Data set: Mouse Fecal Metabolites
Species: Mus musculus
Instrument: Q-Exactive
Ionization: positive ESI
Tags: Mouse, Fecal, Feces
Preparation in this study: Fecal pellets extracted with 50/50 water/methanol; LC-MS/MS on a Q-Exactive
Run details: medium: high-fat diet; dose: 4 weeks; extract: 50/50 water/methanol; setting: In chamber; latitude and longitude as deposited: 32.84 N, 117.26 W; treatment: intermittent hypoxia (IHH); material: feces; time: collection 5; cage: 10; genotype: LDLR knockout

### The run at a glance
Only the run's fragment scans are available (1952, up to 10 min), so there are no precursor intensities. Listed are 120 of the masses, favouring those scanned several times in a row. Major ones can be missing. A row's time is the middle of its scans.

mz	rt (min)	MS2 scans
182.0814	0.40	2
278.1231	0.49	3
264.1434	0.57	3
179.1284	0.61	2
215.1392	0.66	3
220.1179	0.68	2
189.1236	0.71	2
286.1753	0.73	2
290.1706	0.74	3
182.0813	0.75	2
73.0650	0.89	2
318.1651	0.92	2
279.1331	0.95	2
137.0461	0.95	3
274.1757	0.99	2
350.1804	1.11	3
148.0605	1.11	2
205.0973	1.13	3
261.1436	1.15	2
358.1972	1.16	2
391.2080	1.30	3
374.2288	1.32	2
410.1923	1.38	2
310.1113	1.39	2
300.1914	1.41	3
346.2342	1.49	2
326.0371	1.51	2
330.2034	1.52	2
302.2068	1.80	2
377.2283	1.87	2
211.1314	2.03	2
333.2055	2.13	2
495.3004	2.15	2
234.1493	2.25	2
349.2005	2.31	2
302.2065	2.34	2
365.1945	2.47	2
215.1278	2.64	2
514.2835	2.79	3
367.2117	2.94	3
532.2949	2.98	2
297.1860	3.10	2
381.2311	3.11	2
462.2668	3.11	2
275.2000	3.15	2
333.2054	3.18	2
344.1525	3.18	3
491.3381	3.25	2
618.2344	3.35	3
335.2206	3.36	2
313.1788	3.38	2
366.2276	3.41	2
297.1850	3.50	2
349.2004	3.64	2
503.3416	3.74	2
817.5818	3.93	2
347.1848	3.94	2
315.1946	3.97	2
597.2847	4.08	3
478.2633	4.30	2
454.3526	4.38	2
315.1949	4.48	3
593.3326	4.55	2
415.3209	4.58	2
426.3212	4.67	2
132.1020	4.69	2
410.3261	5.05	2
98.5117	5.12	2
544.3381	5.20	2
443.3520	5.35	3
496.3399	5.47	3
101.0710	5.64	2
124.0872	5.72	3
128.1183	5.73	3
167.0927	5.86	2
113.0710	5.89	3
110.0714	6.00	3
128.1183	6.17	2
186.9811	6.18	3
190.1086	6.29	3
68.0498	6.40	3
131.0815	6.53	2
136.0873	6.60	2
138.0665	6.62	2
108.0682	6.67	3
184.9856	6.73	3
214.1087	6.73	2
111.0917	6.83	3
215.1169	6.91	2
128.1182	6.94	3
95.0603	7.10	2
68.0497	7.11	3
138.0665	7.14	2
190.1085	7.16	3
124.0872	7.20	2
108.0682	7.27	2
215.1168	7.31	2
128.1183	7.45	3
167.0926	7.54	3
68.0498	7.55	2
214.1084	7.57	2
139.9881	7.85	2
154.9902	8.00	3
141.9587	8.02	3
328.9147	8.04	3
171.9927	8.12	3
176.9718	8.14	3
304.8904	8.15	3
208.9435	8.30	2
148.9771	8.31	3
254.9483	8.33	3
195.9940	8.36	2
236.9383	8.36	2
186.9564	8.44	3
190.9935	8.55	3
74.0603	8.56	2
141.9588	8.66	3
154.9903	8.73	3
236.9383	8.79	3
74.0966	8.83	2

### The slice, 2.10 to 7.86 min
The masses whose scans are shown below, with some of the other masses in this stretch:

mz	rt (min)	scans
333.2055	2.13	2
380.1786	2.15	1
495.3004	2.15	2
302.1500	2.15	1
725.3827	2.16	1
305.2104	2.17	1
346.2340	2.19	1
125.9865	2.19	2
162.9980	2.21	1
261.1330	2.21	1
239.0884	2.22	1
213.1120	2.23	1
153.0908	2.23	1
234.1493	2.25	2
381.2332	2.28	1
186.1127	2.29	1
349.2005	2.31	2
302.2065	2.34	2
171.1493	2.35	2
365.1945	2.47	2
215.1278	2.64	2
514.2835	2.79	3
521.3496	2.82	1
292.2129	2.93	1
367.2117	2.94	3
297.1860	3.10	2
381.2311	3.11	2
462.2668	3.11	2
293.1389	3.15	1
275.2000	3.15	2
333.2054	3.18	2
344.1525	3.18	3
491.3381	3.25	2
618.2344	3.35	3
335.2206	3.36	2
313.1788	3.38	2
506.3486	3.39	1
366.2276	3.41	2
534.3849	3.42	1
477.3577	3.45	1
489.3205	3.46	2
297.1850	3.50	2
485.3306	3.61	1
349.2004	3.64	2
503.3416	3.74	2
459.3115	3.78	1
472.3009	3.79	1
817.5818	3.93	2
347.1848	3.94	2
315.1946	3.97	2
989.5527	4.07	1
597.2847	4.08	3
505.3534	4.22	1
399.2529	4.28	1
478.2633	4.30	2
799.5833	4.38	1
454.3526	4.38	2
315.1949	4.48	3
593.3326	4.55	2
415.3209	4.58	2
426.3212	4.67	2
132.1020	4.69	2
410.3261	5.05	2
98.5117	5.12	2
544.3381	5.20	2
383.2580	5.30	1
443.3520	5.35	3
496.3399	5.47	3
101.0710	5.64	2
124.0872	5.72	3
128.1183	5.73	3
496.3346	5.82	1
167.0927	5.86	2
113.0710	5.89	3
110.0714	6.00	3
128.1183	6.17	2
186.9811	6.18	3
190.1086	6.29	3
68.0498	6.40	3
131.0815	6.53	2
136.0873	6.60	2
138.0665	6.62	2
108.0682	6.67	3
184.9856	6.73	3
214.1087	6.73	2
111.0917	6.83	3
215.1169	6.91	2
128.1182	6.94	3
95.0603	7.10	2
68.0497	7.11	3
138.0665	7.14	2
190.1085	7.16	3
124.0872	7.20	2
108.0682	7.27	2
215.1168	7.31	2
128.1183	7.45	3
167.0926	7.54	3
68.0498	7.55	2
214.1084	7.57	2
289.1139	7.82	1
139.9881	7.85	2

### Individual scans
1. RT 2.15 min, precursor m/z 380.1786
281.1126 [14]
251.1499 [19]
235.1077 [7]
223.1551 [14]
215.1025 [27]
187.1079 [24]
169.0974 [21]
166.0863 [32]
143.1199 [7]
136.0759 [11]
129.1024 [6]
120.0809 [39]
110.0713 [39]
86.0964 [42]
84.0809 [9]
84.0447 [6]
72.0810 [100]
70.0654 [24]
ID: Likely formula C18H25N3O6 ([M+H]+, ion C18H26N3O6+). Confidence 0.99.
Annotated peaks: 70.0654 = C4H8N+; 72.0810 = C4H10N+; 84.0447 = C4H6NO+; 84.0809 = C5H10N+; 86.0964 = C5H12N+; 110.0713 = C5H8N3+; 120.0809 = C8H10N+; 129.1024 = C6H13N2O+; 136.0759 = C8H10NO+; 166.0863 = C9H12NO2+; 169.0974 = C8H13N2O2+; 187.1079 = C8H15N2O3+ (loss of C10H11NO3); 215.1025 = C9H15N2O4+ (loss of C9H11NO2); 235.1077 = C12H15N2O3+ (loss of C6H11NO3); 281.1126 = C13H17N2O5+ (loss of C5H9NO)

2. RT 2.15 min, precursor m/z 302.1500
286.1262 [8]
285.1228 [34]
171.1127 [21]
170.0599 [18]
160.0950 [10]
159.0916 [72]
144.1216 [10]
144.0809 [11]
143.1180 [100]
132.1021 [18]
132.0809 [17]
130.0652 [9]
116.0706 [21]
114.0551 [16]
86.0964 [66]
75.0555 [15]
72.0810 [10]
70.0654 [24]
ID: Likely trp-pro, NC(Cc1c[nH]c2ccccc12)C(=O)N1CCCC1C(=O)O or a close isomer (C16H19N3O3, [M+H]+). Confidence 0.79. Class: Carboxylic acids and derivatives.
Annotated peaks: 70.0654 = C4H8N+; 72.0810 = C4H10N+; 75.0555 = C2H7N2O+; 86.0964 = C5H12N+; 114.0551 = C5H8NO2+ (loss of C11H12N2O); 116.0706 = C5H10NO2+ (loss of C11H10N2O); 130.0652 = C9H8N+ (loss of C7H12N2O3); 132.0809 = C9H10N+ (loss of C7H10N2O3); 132.1021 = C6H14NO2+ (loss of C10H6N2O); 143.1180 = C7H15N2O+ (loss of C9H5NO2); 144.0809 = C10H10N+ (loss of C6H10N2O3); 159.0916 = C10H11N2+ (loss of C6H9NO3); 170.0599 = C11H8NO+ (loss of C5H12N2O2); 171.1127 = C8H15N2O2+ (loss of C8H5NO); 285.1228 = C16H17N2O3+ (loss of NH3)

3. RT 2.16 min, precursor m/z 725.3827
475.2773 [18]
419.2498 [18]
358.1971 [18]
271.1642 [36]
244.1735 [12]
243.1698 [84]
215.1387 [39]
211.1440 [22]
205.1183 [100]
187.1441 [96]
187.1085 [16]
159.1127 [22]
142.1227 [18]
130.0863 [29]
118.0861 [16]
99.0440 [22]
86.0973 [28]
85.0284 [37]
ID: Low-mass fragments fit 118.0861 C5H12NO2+, 86.0973 C5H12N+, 85.0284 C4H5O2+.

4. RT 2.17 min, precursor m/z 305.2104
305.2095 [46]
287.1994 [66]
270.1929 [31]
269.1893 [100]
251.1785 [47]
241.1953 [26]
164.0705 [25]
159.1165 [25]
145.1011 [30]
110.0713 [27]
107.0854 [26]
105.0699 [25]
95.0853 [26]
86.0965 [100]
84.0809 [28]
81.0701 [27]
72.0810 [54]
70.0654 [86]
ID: Losses from the precursor: H2O to 287.1994, 2 H2O to 269.1893, 3 H2O to 251.1785, CH2O2 + H2O to 241.1953. Low-mass fragments fit 159.1165 C12H15+, 145.1011 C11H13+, 107.0854 C8H11+, 105.0699 C8H9+, 95.0853 C7H11+, 86.0965 C5H12N+, 84.0809 C5H10N+, 81.0701 C6H9+, 72.0810 C4H10N+, 70.0654 C4H8N+.

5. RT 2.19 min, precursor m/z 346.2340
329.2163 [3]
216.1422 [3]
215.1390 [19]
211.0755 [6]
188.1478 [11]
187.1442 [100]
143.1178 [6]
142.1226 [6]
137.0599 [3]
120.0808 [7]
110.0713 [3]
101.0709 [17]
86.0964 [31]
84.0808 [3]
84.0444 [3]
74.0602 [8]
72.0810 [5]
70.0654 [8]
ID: Likely formula C16H31N3O5 ([M+H]+, ion C16H32N3O5+). Confidence 0.95.
Annotated peaks: 70.0654 = C4H8N+; 72.0810 = C4H10N+; 74.0602 = C3H8NO+; 86.0964 = C5H12N+; 101.0709 = C4H9N2O+; 120.0808 = C8H10N+; 142.1226 = C8H16NO+; 143.1178 = C7H15N2O+; 187.1442 = C9H19N2O2+ (loss of C7H13NO3); 215.1390 = C10H19N2O3+ (loss of C6H13NO2)
Chance of each structure for C16H31N3O5 [M+H]+: Thr-Ile-Ile, CCC(C)C(NC(=O)C(NC(=O)C(N)C(C)O)C(C)CC)C(=O)O 0.13; Thr-Ile-Leu, CCC(C)C(NC(=O)C(N)C(C)O)C(=O)NC(CC(C)C)C(=O)O 0.07; Thr-Leu-Ile, CCC(C)C(NC(=O)C(CC(C)C)NC(=O)C(N)C(C)O)C(=O)O 0.05; other 0.75

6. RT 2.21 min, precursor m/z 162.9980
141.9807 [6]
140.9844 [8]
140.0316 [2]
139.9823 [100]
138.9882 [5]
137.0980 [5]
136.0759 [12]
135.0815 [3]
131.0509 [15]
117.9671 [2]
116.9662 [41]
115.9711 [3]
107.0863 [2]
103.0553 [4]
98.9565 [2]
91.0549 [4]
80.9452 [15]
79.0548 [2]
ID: Reads as inorganic or metal-containing ion. Confidence 0.80.

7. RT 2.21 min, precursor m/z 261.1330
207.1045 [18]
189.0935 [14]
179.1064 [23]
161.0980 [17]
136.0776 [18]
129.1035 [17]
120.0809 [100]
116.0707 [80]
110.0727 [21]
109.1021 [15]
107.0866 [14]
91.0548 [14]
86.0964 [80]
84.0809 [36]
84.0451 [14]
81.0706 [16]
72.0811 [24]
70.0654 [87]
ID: Losses from the precursor: C6H12O6 to 81.0706. Low-mass fragments fit 120.0809 C8H10N+, 116.0707 C5H10NO2+, 109.1021 C8H13+, 107.0866 C8H11+, 91.0548 C7H7+, 86.0964 C5H12N+, 84.0809 C5H10N+, 84.0451 C4H6NO+, 81.0706 C6H9+, 72.0811 C4H10N+, 70.0654 C4H8N+.

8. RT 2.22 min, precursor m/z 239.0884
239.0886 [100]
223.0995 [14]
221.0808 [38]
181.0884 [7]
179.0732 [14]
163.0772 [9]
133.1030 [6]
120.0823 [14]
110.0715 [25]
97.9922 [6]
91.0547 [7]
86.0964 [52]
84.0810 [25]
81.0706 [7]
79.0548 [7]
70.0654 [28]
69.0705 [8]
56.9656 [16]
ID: Formula candidates: C6H16N4O4P+, score 0.25. Low-mass fragments fit 86.0964 C5H12N+, 81.0706 C6H9+, 79.0548 C6H7+, 69.0705 C5H9+.

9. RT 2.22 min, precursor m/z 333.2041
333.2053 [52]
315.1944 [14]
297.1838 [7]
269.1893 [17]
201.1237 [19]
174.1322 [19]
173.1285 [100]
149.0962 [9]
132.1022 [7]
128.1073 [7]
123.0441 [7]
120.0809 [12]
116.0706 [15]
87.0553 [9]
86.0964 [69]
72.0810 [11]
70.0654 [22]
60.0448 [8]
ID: Formula candidates: C15H29N2O6+, score 0.09. Losses from the precursor: H2O to 315.1944, CH2O2 + H2O to 269.1893. Low-mass fragments fit 120.0809 C8H10N+, 116.0706 C5H10NO2+, 87.0553 C3H7N2O+, 86.0964 C5H12N+, 72.0810 C4H10N+, 70.0654 C4H8N+, 60.0448 C2H6NO+.

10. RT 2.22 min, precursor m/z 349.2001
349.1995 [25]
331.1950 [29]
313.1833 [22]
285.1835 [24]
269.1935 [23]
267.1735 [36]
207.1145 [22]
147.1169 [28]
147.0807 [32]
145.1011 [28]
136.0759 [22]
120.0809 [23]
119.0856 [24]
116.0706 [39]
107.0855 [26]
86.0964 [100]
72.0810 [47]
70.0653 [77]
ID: Losses from the precursor: CH2O2 + H2O to 285.1835. Low-mass fragments fit 147.1169 C11H15+, 145.1011 C11H13+, 120.0809 C8H10N+, 119.0856 C9H11+, 116.0706 C5H10NO2+, 107.0855 C8H11+, 86.0964 C5H12N+, 72.0810 C4H10N+, 70.0653 C4H8N+.

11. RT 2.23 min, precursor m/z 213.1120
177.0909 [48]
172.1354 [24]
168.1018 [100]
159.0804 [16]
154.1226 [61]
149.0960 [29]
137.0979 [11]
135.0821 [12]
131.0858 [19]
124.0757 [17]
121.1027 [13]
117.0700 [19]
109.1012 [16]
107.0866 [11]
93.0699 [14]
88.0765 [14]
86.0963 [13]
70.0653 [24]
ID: Losses from the precursor: 2 H2O to 177.0909, 3 H2O to 159.0804, CH2O2 + H2O to 149.0960. Low-mass fragments fit 109.1012 C8H13+, 107.0866 C8H11+, 93.0699 C7H9+, 88.0765 C4H10NO+, 70.0653 C4H8N+.

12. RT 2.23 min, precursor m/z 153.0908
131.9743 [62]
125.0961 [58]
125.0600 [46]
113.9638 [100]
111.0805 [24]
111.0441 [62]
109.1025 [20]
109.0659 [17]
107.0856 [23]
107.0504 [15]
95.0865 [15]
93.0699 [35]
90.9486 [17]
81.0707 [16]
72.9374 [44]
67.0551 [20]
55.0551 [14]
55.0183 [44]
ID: The ion is C9H13O2+. Confidence 1.00.
Annotated peaks: 55.0183 = C3H3O+ (loss of C6H10O); 55.0551 = C4H7+ (loss of C5H6O2); 67.0551 = C5H7+ (loss of C4H6O2); 81.0707 = C6H9+ (loss of C3H4O2); 93.0699 = C7H9+ (loss of C2H4O2); 95.0865 = C7H11+ (loss of C2H2O2); 107.0504 = C7H7O+ (loss of C2H6O); 107.0856 = C8H11+ (loss of CH2O2); 109.0659 = C7H9O+ (loss of C2H4O); 111.0441 = C6H7O2+ (loss of C3H6); 111.0805 = C7H11O+ (loss of C2H2O); 125.0600 = C7H9O2+ (loss of C2H4); 125.0961 = C8H13O+ (loss of CO)

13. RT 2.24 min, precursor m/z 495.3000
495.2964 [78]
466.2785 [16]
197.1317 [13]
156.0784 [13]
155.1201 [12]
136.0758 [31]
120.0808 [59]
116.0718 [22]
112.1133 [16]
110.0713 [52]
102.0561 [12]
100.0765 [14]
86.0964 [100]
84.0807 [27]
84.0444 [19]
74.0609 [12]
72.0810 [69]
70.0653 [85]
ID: Ion formula probably C28H39N4O4+. A better scan would help confirm this. Confidence 0.68.
Annotated peaks: 70.0653 = C4H8N+; 72.0810 = C4H10N+; 74.0609 = C3H8NO+; 84.0444 = C4H6NO+; 84.0807 = C5H10N+; 86.0964 = C5H12N+; 100.0765 = C5H10NO+; 102.0561 = C4H8NO2+; 110.0713 = C5H8N3+; 112.1133 = C7H14N+; 116.0718 = C5H10NO2+; 120.0808 = C8H10N+; 136.0758 = C8H10NO+; 197.1317 = C15H17+; 495.2964 = C28H39N4O4+ (precursor)
Chance of each structure for C28H38N4O4 [M+H]+: O=C1CC2NCCCNCCCCN(CCCN1)C(=O)CCc1ccc(O)c(c1)Oc1ccc2cc1 (in silico) 0.11; other 0.89

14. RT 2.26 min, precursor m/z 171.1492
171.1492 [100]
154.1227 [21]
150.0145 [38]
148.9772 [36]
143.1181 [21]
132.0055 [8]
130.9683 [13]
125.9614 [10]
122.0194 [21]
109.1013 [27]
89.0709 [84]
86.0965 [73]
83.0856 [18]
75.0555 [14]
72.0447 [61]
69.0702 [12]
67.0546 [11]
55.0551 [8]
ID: Likely formula C9H18N2O ([M+H]+, ion C9H19N2O+). A better scan would help confirm this. Confidence 0.85.
Annotated peaks: 55.0551 = C4H7+ (loss of C5H12N2O); 67.0546 = C5H7+ (loss of C4H12N2O); 69.0702 = C5H9+ (loss of C4H10N2O); 72.0447 = C3H6NO+ (loss of C6H13N); 75.0555 = C2H7N2O+ (loss of C7H12); 83.0856 = C6H11+ (loss of C3H8N2O); 86.0965 = C5H12N+ (loss of C4H7NO); 89.0709 = C3H9N2O+ (loss of C6H10); 109.1013 = C8H13+ (loss of CH6N2O); 143.1181 = C7H15N2O+ (loss of C2H4); 154.1227 = C9H16NO+ (loss of NH3); 171.1492 = C9H19N2O+ (precursor)
Chance of each structure for C9H18N2O [M+H]+: 3-Cyclohexyl-1,1-dimethylurea, CN(C)C(=O)NC1CCCCC1 0.17; other 0.83

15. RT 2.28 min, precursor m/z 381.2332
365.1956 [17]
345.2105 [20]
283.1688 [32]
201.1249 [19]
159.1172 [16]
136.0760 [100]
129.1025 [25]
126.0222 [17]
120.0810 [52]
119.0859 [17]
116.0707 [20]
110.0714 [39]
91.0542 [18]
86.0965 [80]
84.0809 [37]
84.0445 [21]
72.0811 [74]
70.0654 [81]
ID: Losses from the precursor: 2 H2O to 345.2105. Low-mass fragments fit 159.1172 C12H15+, 120.0810 C8H10N+, 119.0859 C9H11+, 116.0707 C5H10NO2+, 91.0542 C7H7+, 86.0965 C5H12N+, 84.0809 C5H10N+, 84.0445 C4H6NO+, 72.0811 C4H10N+, 70.0654 C4H8N+.

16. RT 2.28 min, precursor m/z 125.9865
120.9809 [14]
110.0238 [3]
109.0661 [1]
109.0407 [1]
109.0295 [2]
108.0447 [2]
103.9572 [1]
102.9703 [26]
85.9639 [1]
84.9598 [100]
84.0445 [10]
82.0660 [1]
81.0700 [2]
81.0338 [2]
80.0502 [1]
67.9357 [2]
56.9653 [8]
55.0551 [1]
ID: Likely calcium adduct ion: CaC3H4NO2+. Confidence 0.65.

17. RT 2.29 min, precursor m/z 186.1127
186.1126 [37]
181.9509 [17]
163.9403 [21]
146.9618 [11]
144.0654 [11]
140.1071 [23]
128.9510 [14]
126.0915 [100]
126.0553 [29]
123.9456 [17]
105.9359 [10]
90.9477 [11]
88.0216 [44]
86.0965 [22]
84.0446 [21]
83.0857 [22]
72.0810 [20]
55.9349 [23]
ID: Likely formula C9H15NO3 ([M+H]+, ion C9H16NO3+). Confidence 0.81.
Annotated peaks: 72.0810 = C4H10N+ (loss of C5H6O3); 83.0857 = C6H11+ (loss of C3H5NO3); 84.0446 = C4H6NO+ (loss of C5H10O2); 86.0965 = C5H12N+ (loss of C4H4O3); 126.0553 = C6H8NO2+ (loss of C3H8O); 126.0915 = C7H12NO+ (loss of C2H4O2); 140.1071 = C8H14NO+ (loss of CH2O2); 144.0654 = C6H10NO3+ (loss of C3H6); 186.1126 = C9H16NO3+ (precursor)

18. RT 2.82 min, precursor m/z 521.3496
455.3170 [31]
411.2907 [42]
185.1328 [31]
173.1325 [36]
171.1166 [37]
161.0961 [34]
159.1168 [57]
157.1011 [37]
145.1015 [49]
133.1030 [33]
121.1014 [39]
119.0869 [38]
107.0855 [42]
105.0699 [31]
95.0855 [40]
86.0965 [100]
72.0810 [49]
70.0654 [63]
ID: Low-mass fragments fit 173.1325 C13H17+, 171.1166 C13H15+, 159.1168 C12H15+, 157.1011 C12H13+, 145.1015 C11H13+, 121.1014 C9H13+, 107.0855 C8H11+, 105.0699 C8H9+, 95.0855 C7H11+, 86.0965 C5H12N+, 72.0810 C4H10N+, 70.0654 C4H8N+.

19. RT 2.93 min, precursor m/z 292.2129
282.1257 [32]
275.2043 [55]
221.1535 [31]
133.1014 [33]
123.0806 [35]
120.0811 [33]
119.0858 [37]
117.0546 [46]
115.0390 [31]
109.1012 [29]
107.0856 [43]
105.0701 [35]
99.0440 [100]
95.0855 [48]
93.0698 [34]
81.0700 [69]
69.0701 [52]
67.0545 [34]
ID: The ion is C14H30NO5+. Another ion of the same compound would help confirm this. Confidence 0.91.
Annotated peaks: 67.0545 = C5H7+; 69.0701 = C5H9+; 81.0700 = C6H9+; 93.0698 = C7H9+; 95.0855 = C7H11+; 99.0440 = C5H7O2+; 105.0701 = C8H9+; 107.0856 = C8H11+; 109.1012 = C8H13+; 115.0390 = C5H7O3+; 117.0546 = C5H9O3+ (loss of C9H21NO2); 119.0858 = C9H11+; 120.0811 = C8H10N+; 123.0806 = C8H11O+; 133.1014 = C10H13+; 221.1535 = C14H21O2+

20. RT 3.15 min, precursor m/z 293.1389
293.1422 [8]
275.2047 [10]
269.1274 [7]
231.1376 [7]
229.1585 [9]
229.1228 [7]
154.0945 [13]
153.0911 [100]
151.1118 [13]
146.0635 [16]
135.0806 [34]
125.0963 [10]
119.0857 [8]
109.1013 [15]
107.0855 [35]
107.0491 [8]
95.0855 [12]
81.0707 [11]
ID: Likely formula C16H20O5 ([M+H]+, ion C16H21O5+). Confidence 0.72.
Annotated peaks: 81.0707 = C6H9+; 95.0855 = C7H11+ (loss of C9H10O5); 107.0491 = C7H7O+ (loss of C9H14O4); 107.0855 = C8H11+ (loss of C8H10O5); 109.1013 = C8H13+ (loss of C8H8O5); 119.0857 = C9H11+ (loss of C7H10O5); 125.0963 = C8H13O+ (loss of C8H8O4); 135.0806 = C9H11O+ (loss of C7H10O4); 151.1118 = C10H15O+ (loss of C6H6O4); 153.0911 = C9H13O2+ (loss of C7H8O3); 229.1228 = C15H17O2+ (loss of CH2O2 + H2O); 231.1376 = C15H19O2+ (loss of CH2O3)

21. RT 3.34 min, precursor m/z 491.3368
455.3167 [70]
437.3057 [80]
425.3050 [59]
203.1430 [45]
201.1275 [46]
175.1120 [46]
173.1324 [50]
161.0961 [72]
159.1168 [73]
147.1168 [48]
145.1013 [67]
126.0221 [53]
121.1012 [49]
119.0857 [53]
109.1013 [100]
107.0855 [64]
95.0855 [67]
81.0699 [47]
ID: Level 4: C29H47O6+.
Annotated peaks: 81.0699 = C6H9+; 95.0855 = C7H11+; 107.0855 = C8H11+; 109.1013 = C8H13+; 119.0857 = C9H11+; 121.1012 = C9H13+; 145.1013 = C11H13+; 147.1168 = C11H15+; 159.1168 = C12H15+; 161.0961 = C11H13O+; 173.1324 = C13H17+; 175.1120 = C12H15O+; 201.1275 = C14H17O+; 203.1430 = C14H19O+; 425.3050 = C28H41O3+; 437.3057 = C29H41O3+ (loss of 3 H2O); 455.3167 = C29H43O4+ (loss of 2 H2O)

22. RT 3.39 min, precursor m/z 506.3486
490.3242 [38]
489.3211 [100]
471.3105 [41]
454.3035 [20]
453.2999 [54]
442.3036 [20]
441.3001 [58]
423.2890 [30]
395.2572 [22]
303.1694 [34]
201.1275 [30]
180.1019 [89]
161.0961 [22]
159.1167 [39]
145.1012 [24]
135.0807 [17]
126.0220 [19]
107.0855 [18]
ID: The ion is C29H48NO6+. Confidence 1.00.
Annotated peaks: 107.0855 = C8H11+; 135.0807 = C9H11O+; 145.1012 = C11H13+; 159.1167 = C12H15+; 161.0961 = C11H13O+; 180.1019 = C10H14NO2+; 201.1275 = C14H17O+; 395.2572 = C26H35O3+; 423.2890 = C28H39O3+; 441.3001 = C28H41O4+; 453.2999 = C29H41O4+ (loss of 2 H2O + NH3); 471.3105 = C29H43O5+ (loss of H2O + NH3); 489.3211 = C29H45O6+ (loss of NH3)

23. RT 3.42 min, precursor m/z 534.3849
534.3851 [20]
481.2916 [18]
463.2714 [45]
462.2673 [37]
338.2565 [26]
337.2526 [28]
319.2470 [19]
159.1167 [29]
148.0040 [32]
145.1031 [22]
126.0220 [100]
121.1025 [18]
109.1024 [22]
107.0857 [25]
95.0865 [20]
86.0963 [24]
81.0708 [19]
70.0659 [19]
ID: Low-mass fragments fit 159.1167 C12H15+, 109.1024 C8H13+, 107.0857 C8H11+, 95.0865 C7H11+, 86.0963 C5H12N+, 81.0708 C6H9+, 70.0659 C4H8N+.

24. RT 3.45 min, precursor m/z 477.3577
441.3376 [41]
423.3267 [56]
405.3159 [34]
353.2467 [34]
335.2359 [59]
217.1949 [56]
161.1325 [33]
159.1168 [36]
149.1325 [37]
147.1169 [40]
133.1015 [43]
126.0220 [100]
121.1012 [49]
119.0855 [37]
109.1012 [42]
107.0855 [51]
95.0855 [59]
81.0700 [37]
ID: Losses from the precursor: 2 H2O to 441.3376, 3 H2O to 423.3267. Low-mass fragments fit 161.1325 C12H17+, 159.1168 C12H15+, 149.1325 C11H17+, 147.1169 C11H15+, 133.1015 C10H13+, 121.1012 C9H13+, 119.0855 C9H11+, 109.1012 C8H13+, 107.0855 C8H11+, 95.0855 C7H11+, 81.0700 C6H9+.

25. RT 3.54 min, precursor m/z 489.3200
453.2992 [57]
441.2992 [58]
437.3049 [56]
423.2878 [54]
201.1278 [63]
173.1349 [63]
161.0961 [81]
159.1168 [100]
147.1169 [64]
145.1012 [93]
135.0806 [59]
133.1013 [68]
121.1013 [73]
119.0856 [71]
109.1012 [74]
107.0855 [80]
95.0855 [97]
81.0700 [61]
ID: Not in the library, but it fragments like 11-Anhydro-16-oxoalisol A (CC(CC(O)C(O)C(C)(C)O)C1=C2C=CC3C4(C)CCC(=O)C(C)(C)C4CCC3(C)C2(C)CC1=O) offset by +1.9793 = +O -CH2. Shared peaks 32, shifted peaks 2. Likely C29H44O6, observed as [M+H]+. Treat the relationship as a lead only.
Annotated peaks: 81.0700 = C6H9+; 95.0855 = C7H11+; 107.0855 = C8H11+; 109.1012 = C8H13+; 119.0856 = C9H11+; 121.1013 = C9H13+; 133.1013 = C10H13+; 135.0806 = C9H11O+; 145.1012 = C11H13+; 147.1169 = C11H15+; 159.1168 = C12H15+; 161.0961 = C11H13O+; 201.1278 = C14H17O+

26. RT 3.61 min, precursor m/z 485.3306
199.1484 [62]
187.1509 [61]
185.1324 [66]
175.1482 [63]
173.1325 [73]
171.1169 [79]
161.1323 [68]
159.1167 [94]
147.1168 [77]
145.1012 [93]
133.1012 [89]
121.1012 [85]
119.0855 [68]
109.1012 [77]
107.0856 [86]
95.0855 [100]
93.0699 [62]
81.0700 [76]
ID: Likely formula C30H44O5 ([M+H]+, ion C30H45O5+). Confidence 0.82.
Annotated peaks: 81.0700 = C6H9+; 93.0699 = C7H9+; 95.0855 = C7H11+; 107.0856 = C8H11+; 109.1012 = C8H13+; 119.0855 = C9H11+; 121.1012 = C9H13+; 133.1012 = C10H13+; 145.1012 = C11H13+; 147.1168 = C11H15+; 159.1167 = C12H15+; 161.1323 = C12H17+; 171.1169 = C13H15+; 173.1325 = C13H17+; 175.1482 = C13H19+; 185.1324 = C14H17+; 199.1484 = C15H19+

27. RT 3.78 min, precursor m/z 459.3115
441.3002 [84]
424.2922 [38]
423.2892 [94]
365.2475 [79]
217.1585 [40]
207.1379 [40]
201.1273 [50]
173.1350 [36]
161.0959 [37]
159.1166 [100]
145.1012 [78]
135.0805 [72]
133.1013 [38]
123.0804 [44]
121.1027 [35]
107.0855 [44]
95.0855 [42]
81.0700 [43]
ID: The ion is C28H43O5+. Confidence 0.99.
Annotated peaks: 81.0700 = C6H9+; 95.0855 = C7H11+; 107.0855 = C8H11+; 123.0804 = C8H11O+; 133.1013 = C10H13+; 135.0805 = C9H11O+; 145.1012 = C11H13+; 159.1166 = C12H15+; 161.0959 = C11H13O+; 201.1273 = C14H17O+; 207.1379 = C13H19O2+; 217.1585 = C15H21O+; 365.2475 = C25H33O2+; 423.2892 = C28H39O3+ (loss of 2 H2O); 441.3002 = C28H41O4+ (loss of H2O)

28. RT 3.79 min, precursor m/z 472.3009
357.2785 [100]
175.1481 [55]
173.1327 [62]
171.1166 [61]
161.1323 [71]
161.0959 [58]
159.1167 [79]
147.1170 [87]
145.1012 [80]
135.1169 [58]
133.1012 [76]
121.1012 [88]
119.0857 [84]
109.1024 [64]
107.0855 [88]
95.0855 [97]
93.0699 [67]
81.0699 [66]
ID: Ion formula probably C26H43NNaO5+. Another ion of the same compound would help confirm this. Confidence 0.72.
Annotated peaks: 81.0699 = C6H9+; 93.0699 = C7H9+; 95.0855 = C7H11+; 107.0855 = C8H11+; 109.1024 = C8H13+; 119.0857 = C9H11+; 121.1012 = C9H13+; 133.1012 = C10H13+; 135.1169 = C10H15+; 145.1012 = C11H13+; 147.1170 = C11H15+; 159.1167 = C12H15+; 161.0959 = C11H13O+; 161.1323 = C12H17+; 171.1166 = C13H15+; 173.1327 = C13H17+; 175.1481 = C13H19+

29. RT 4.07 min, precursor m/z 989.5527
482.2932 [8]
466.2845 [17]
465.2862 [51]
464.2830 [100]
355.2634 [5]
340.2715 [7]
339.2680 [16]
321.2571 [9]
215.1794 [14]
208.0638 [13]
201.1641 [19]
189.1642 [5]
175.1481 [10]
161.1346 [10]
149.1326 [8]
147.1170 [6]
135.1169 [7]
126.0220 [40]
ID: Low-mass fragments fit 149.1326 C11H17+, 147.1170 C11H15+, 135.1169 C10H15+.

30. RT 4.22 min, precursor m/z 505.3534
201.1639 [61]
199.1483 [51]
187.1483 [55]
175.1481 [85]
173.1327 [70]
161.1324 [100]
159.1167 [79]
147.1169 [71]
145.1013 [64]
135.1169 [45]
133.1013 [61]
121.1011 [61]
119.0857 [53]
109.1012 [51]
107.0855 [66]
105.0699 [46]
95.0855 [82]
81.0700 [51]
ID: Likely formula C30H48O6 ([M+H]+, ion C30H49O6+). Confidence 0.98. Class: Prenol lipids.
Annotated peaks: 81.0700 = C6H9+; 95.0855 = C7H11+; 105.0699 = C8H9+; 107.0855 = C8H11+; 109.1012 = C8H13+; 119.0857 = C9H11+; 121.1011 = C9H13+; 133.1013 = C10H13+; 135.1169 = C10H15+; 145.1013 = C11H13+; 147.1169 = C11H15+; 159.1167 = C12H15+; 161.1324 = C12H17+; 173.1327 = C13H17+; 175.1481 = C13H19+; 187.1483 = C14H19+; 199.1483 = C15H19+; 201.1639 = C15H21+
Chance of each structure for C30H48O6 [M+H]+: Myrianthic acid, CC1CCC2(C(=O)O)CCC3(C)C(=CCC4C5(C)CC(O)C(O)C(C)(CO)C5CCC43C)C2C1(C)O 0.07; CC1(C)CCC23C(=O)OC4(CCC5C6(C)CC(O)C(O)C(C)(CO)C6CCC5(C)C4(C)CC2O)C3C1 0.05; other 0.88

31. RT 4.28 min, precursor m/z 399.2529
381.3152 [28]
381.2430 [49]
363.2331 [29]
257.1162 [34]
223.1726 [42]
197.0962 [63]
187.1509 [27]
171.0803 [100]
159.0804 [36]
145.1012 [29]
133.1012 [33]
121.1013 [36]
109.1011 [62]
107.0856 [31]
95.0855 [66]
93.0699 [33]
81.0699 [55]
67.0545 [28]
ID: The ion is C25H35O4+. Confidence 0.99.
Annotated peaks: 67.0545 = C5H7+; 81.0699 = C6H9+; 93.0699 = C7H9+; 95.0855 = C7H11+; 107.0856 = C8H11+; 109.1011 = C8H13+; 121.1013 = C9H13+; 133.1012 = C10H13+; 145.1012 = C11H13+; 159.0804 = C11H11O+; 171.0803 = C12H11O+; 197.0962 = C14H13O+; 257.1162 = C16H17O3+ (loss of C9H18O); 363.2331 = C25H31O2+ (loss of 2 H2O); 381.2430 = C25H33O3+ (loss of H2O)

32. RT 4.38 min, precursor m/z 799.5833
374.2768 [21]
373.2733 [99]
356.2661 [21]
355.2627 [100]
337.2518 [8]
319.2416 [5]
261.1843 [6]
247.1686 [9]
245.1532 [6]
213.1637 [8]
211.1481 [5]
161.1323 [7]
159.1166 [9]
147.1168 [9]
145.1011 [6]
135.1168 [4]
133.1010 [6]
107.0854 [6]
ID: Low-mass fragments fit 161.1323 C12H17+, 159.1166 C12H15+, 147.1168 C11H15+, 145.1011 C11H13+, 133.1010 C10H13+, 107.0854 C8H11+.

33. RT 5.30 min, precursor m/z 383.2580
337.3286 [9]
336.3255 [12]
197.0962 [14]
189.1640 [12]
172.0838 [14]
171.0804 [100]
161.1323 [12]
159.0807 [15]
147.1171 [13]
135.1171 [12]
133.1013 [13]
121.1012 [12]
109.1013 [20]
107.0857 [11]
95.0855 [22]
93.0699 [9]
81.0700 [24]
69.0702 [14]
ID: Formula only (level 4): ion C25H35O3+; adduct uncertain.
Annotated peaks: 69.0702 = C5H9+; 81.0700 = C6H9+; 93.0699 = C7H9+; 95.0855 = C7H11+; 107.0857 = C8H11+; 109.1013 = C8H13+; 121.1012 = C9H13+; 133.1013 = C10H13+; 135.1171 = C10H15+; 147.1171 = C11H15+; 159.0807 = C11H11O+; 161.1323 = C12H17+; 171.0804 = C12H11O+; 189.1640 = C14H21+ (loss of C11H14O3); 197.0962 = C14H13O+ (loss of C11H22O2)

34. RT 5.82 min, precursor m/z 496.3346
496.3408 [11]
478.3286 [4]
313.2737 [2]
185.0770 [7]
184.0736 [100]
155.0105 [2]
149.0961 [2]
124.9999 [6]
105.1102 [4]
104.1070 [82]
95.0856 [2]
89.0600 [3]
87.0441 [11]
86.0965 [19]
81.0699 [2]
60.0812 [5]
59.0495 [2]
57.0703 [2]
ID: The ion is C24H51NO7P+. Confidence 1.00.
Annotated peaks: 60.0812 = C3H10N+; 86.0965 = C5H12N+; 87.0441 = C4H7O2+; 104.1070 = C5H14NO+; 124.9999 = C2H6O4P+; 184.0736 = C5H15NO4P+; 478.3286 = C24H49NO6P+ (loss of H2O); 496.3408 = C24H51NO7P+ (precursor)

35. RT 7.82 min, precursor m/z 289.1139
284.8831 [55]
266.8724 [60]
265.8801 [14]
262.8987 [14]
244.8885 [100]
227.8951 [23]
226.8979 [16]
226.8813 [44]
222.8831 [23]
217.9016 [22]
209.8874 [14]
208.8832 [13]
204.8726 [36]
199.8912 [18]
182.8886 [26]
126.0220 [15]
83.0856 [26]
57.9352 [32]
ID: Low-mass fragments fit 83.0856 C6H11+.

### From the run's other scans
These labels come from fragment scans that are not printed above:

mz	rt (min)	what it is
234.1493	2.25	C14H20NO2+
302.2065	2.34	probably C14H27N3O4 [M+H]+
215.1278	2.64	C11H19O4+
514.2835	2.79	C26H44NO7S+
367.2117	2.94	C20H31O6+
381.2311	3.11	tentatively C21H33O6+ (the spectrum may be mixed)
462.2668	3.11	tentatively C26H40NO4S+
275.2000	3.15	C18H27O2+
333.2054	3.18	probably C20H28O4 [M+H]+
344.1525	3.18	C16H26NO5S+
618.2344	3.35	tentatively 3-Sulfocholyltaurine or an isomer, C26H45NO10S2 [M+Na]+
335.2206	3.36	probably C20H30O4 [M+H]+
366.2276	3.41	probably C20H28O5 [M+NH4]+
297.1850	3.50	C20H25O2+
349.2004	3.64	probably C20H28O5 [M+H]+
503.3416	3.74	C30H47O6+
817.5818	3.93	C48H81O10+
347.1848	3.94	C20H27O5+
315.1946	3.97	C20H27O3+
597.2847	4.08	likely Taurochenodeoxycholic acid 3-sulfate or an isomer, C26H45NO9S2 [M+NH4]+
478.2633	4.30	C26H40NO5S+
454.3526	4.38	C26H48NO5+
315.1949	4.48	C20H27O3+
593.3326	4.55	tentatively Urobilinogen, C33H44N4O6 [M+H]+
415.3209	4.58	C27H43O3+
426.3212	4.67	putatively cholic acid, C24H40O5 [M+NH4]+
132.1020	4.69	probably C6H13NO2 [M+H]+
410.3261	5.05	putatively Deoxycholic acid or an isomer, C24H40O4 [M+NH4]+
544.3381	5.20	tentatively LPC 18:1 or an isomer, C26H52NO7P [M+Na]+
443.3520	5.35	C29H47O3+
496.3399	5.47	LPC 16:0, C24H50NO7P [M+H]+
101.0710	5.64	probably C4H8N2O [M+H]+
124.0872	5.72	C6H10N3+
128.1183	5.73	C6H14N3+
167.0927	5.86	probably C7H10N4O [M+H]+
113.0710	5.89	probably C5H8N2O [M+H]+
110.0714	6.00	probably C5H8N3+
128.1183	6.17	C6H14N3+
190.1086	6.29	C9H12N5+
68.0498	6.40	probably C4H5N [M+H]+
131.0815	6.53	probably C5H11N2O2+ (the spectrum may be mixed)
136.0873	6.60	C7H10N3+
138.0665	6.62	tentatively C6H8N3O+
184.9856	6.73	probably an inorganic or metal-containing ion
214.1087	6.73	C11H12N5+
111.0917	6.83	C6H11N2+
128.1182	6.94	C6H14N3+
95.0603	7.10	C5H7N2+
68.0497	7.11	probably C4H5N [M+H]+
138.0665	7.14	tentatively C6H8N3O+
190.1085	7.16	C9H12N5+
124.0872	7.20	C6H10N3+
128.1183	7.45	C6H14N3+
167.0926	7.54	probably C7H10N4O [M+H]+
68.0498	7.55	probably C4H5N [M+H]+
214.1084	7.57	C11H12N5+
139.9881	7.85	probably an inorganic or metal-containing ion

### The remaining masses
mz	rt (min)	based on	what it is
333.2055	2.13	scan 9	not assigned
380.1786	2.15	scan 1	probably C18H25N3O6 [M+H]+
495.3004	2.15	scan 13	tentatively C28H39N4O4+
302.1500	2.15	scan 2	likely trp-pro or an isomer, C16H19N3O3 [M+H]+
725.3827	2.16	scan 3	not assigned
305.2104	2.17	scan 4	not assigned
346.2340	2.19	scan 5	probably C16H31N3O5 [M+H]+
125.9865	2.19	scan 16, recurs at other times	probably a calcium adduct ion (perhaps background, or a peak's tail)
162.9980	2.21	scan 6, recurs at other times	probably an inorganic or metal-containing ion (perhaps background, or a peak's tail)
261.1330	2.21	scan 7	not assigned
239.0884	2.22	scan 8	not assigned
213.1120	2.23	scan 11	not assigned
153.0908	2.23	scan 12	C9H13O2+
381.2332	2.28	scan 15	not assigned
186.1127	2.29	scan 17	probably C9H15NO3 [M+H]+
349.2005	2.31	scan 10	not assigned
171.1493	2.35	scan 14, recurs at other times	probably C9H18N2O [M+H]+ (perhaps background, or a peak's tail)
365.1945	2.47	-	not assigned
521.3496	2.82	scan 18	not assigned
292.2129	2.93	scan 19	probably C14H30NO5+
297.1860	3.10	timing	probably [M+H-2H2O]+ of the molecule that gives 333.2054 (C20H28O4)
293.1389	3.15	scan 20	probably C16H20O5 [M+H]+
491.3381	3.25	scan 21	C29H47O6+
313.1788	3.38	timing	probably [M+H-2H2O]+ of the molecule that gives 366.2276 (C20H28O5)
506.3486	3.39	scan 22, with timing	probably [M+NH4]+ of the molecule that gives 489.3205 (C29H44O6)
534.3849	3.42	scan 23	not assigned
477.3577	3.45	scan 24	not assigned
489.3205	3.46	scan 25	probably C29H44O6 [M+H]+
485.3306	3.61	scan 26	probably C30H44O5 [M+H]+
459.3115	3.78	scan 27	C28H43O5+
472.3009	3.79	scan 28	tentatively C26H43NNaO5+
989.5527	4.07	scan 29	not assigned
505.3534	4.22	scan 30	probably C30H48O6 [M+H]+
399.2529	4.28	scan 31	C25H35O4+
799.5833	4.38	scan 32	not assigned
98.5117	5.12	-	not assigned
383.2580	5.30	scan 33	C25H35O3+
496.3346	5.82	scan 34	C24H51NO7P+
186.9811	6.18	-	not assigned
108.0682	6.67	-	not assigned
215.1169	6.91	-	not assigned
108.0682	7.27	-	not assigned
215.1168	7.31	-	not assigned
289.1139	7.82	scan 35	not assigned

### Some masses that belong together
- At 3.18 min, 2 masses probably come from one molecule, C20H28O4: 333.2054 [M+H]+ and 297.1860 [M+H-2H2O]+.
- At 3.41 min, 2 masses probably come from one molecule, C20H28O5: 366.2276 [M+NH4]+ and 313.1788 [M+H-2H2O]+.
- At 3.46 min, 2 masses probably come from one molecule, C29H44O6: 489.3205 [M+H]+ and 506.3486 [M+NH4]+.